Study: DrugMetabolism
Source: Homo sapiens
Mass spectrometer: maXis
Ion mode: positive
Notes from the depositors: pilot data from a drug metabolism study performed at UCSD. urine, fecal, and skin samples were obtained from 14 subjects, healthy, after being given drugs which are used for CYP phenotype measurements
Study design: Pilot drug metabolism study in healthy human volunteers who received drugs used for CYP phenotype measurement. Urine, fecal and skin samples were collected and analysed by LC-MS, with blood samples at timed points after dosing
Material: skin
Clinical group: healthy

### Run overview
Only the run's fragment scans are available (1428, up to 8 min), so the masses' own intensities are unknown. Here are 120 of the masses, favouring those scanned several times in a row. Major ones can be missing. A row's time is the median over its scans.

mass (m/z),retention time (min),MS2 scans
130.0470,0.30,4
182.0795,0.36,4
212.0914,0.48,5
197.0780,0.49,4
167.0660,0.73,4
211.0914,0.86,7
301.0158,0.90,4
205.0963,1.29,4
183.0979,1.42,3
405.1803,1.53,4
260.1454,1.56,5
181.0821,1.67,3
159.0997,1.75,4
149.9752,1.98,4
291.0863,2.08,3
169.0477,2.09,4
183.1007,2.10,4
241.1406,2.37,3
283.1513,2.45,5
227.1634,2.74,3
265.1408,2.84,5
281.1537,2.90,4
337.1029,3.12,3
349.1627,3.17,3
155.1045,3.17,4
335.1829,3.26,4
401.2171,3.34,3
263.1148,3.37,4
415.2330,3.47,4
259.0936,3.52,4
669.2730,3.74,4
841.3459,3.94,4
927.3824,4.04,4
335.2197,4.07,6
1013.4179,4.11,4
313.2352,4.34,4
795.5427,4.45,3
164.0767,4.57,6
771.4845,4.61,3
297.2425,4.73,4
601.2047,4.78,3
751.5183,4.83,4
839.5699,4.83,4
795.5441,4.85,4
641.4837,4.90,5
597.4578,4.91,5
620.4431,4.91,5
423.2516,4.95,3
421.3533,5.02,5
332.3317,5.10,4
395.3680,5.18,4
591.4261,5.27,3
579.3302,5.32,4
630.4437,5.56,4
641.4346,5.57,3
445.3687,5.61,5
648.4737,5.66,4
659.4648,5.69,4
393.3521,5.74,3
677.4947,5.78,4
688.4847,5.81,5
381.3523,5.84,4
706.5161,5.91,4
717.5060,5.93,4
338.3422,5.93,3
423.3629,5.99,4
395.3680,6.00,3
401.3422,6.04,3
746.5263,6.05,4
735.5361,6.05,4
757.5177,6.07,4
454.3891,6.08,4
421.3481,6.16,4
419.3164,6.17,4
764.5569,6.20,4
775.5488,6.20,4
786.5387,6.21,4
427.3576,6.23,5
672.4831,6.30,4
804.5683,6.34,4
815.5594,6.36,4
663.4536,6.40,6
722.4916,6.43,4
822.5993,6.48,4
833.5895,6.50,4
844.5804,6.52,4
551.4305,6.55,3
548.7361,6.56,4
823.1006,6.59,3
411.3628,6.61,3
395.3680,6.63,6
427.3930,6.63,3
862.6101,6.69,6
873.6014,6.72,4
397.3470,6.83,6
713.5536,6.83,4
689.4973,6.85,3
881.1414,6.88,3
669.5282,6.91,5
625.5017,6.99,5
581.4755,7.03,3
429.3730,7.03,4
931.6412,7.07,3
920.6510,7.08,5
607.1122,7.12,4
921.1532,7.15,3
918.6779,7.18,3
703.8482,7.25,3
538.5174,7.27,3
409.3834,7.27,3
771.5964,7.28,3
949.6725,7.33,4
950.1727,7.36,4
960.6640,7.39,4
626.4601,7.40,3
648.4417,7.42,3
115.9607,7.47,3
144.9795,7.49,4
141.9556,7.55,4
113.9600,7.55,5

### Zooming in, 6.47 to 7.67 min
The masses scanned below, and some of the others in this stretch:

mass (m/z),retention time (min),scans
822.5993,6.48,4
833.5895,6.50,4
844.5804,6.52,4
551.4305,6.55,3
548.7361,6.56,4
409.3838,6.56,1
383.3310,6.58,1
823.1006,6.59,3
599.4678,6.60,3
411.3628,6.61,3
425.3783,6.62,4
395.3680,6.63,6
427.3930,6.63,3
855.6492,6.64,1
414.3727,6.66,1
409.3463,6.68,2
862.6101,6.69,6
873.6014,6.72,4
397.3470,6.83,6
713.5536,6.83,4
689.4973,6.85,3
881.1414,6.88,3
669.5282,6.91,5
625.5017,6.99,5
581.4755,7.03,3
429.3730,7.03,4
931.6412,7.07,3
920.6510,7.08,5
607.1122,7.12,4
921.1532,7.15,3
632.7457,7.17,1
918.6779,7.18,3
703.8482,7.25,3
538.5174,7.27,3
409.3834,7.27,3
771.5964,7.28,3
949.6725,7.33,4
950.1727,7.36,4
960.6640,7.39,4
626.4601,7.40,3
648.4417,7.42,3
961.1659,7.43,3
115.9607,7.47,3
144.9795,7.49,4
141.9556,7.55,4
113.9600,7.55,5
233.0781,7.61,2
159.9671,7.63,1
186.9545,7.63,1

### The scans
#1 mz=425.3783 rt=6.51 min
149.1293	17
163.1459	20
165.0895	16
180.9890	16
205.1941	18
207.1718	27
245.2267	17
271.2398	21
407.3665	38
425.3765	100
Composition C30H49O+; not identified further.
Peaks: 425.3765 C30H49O+ precursor; 407.3665 C30H47+ (loss of H2O); 271.2398 C20H31+ (loss of C10H18O); 245.2267 C18H29+ (loss of C12H20O); 207.1718 C14H23O+; 205.1941 C15H25+; 163.1459 C12H19+

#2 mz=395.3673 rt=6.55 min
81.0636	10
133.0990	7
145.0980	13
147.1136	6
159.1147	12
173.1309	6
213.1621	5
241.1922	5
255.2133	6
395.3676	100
Ion formula probably C29H47+. A better scan would help confirm this.

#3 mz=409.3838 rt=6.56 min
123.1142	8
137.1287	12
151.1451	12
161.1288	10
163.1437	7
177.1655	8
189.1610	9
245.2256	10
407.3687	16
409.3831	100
Ion formula probably C30H49+. A better scan would help confirm this.

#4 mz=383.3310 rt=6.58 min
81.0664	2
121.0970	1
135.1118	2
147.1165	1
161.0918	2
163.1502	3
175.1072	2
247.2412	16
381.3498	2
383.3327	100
Composition C27H43O+; not identified further.
Peaks: 383.3327 C27H43O+ precursor; 247.2412 C18H31+ (loss of C9H12O); 147.1165 C11H15+
Structure candidates for C27H42O [M+H]+, most likely first: Cholest-4,6-Dien-3-One, CC(C)CCCC(C)C1CCC2C3C=CC4=CC(=O)CCC4(C)C3CCC12C, p=0.14; 3,5-cholestadien-7-one, CC(C)CCCC(C)C1CCC2C3C(=O)C=C4C=CCCC4(C)C3CCC12C, p=0.04; CC(C)CCCC(C)C1CCC2C3=CC=C4CC(=O)CCC4(C)C3CCC21C, p=0.03; something else, p=0.79

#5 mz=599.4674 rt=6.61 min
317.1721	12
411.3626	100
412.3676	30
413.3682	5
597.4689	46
Ion C38H63O5+, likely [M+H]+ of C38H62O5; structure open.
Peaks: 411.3626 C29H47O+ (loss of C9H16O4); 317.1721 C19H25O4+
Structure candidates for C38H62O5 [M+H]+, most likely first: CCC(CCC(C)C1CCC2C3C(=O)C=C4CC(OC(=O)CCCCCCCC(=O)O)CCC4(C)C3CCC12C)C(C)C (in silico), p=0.15; something else, p=0.85

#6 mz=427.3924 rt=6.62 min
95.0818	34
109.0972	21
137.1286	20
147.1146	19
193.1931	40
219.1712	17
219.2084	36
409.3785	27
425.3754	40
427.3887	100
Composition C30H51O+; not identified further.

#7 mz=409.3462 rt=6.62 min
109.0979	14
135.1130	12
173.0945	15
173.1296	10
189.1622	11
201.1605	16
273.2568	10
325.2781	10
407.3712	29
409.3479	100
Ion formula probably C29H45O+. May be an in-source fragment.

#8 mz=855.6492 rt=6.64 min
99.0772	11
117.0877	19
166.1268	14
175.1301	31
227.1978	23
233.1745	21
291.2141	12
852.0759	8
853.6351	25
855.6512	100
Unknown.

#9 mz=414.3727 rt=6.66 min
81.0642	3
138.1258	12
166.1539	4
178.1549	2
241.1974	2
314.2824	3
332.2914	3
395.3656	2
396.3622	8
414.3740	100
Ion formula probably C28H48NO+.
Peaks: 414.3740 C28H48NO+ precursor; 396.3622 C28H46N+ (loss of H2O); 332.2914 C22H38NO+ (loss of C6H10); 314.2824 C22H36N+ (loss of C6H12O); 138.1258 C9H16N+

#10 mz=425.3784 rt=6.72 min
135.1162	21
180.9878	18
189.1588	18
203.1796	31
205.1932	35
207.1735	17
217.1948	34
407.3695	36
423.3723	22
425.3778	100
Composition C30H49O+; not identified further. Class: Prenol lipids.
Peaks: 407.3695 C30H47+ (loss of H2O); 217.1948 C16H25+; 207.1735 C14H23O+; 205.1932 C15H25+; 203.1796 C15H23+; 135.1162 C10H15+

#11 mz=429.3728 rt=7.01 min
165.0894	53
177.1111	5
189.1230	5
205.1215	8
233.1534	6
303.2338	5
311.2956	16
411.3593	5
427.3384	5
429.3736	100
Composition C29H49O2+; not identified further.
Peaks: 429.3736 C29H49O2+ precursor; 411.3593 C29H47O+ (loss of H2O); 311.2956 C20H39O2+ (loss of C9H10); 233.1534 C15H21O2+ (loss of C14H28); 205.1215 C13H17O2+; 165.0894 C10H13O2+

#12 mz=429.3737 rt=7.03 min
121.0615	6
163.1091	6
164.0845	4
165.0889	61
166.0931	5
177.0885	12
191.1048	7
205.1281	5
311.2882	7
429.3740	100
Composition C29H49O2+; not identified further.
Peaks: 429.3740 C29H49O2+ precursor; 191.1048 C12H15O2+; 177.0885 C11H13O2+; 165.0889 C10H13O2+

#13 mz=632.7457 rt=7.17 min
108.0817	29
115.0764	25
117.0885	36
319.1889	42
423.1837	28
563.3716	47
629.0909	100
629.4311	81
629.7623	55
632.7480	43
Small ions: 115.0764 C6H11O2+, 108.0817 C7H10N+.

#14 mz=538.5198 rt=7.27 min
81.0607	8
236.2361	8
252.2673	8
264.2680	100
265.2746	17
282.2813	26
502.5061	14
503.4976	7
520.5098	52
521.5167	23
The fragments point to ceramide: Cer 18:1;O2/16:0, C34H67NO3, [M+H]+. Double-bond positions are not determined.
Peaks: 520.5098 C34H66NO2+ (loss of H2O); 264.2680 C18H34N+; 252.2673 C17H34N+; 236.2361 C16H30N+

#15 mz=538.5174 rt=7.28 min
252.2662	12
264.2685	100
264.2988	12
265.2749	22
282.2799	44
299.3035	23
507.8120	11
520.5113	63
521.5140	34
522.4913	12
Level 3: Cer 18:1;O2/16:0 | C34H67NO3 | [M+H]+.
Peaks: 522.4913 C33H64NO3+ (loss of CH4); 520.5113 C34H66NO2+ (loss of H2O); 282.2799 C18H36NO+; 264.2685 C18H34N+; 252.2662 C17H34N+

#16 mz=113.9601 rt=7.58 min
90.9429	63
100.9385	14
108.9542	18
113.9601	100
Reads as inorganic or metal-containing ion.

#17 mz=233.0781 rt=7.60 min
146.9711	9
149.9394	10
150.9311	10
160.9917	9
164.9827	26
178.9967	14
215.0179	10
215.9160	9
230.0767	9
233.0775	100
Ion formula probably C11H14NaO4+. This spectrum alone may not be enough to confirm it.

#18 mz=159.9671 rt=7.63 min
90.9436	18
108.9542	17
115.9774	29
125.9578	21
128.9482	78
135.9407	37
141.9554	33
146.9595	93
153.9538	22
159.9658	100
Reads as inorganic or metal-containing ion.

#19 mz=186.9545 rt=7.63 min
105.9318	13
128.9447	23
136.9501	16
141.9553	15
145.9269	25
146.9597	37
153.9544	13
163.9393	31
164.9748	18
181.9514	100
Reads as inorganic or metal-containing ion.

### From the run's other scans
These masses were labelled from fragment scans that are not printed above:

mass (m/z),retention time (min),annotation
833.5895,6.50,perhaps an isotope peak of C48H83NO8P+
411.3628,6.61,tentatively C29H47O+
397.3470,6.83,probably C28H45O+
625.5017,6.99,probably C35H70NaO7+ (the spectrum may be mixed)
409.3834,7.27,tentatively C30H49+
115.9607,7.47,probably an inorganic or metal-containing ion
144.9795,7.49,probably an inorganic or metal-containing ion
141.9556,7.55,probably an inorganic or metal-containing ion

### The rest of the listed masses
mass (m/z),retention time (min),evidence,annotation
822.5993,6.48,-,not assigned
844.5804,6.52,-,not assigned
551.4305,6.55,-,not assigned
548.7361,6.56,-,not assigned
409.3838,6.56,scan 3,tentatively C30H49+
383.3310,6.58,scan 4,C27H43O+
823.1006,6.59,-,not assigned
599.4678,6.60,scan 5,probably C38H62O5 [M+H]+
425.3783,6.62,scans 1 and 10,C30H49O+
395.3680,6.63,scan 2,tentatively C29H47+
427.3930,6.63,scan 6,probably C30H51O+
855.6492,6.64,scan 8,not assigned
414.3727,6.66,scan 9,tentatively C28H48NO+
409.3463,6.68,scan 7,tentatively C29H45O+
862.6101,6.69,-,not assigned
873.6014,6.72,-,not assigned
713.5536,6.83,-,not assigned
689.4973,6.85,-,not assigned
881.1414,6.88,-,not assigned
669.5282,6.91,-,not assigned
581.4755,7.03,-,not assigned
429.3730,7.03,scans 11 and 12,C29H49O2+
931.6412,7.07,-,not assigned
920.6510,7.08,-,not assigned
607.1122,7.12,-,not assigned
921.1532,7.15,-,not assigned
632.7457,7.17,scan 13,not assigned
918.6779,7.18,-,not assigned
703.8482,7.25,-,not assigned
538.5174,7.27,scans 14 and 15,"Cer 18:1;O2/16:0, C34H67NO3 [M+H]+"
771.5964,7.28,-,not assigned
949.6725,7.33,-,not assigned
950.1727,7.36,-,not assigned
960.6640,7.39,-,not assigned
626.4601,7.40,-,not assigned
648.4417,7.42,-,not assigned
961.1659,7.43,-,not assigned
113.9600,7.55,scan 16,probably an inorganic or metal-containing ion
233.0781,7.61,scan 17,tentatively C11H14NaO4+
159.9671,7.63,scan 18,probably an inorganic or metal-containing ion
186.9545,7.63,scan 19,probably an inorganic or metal-containing ion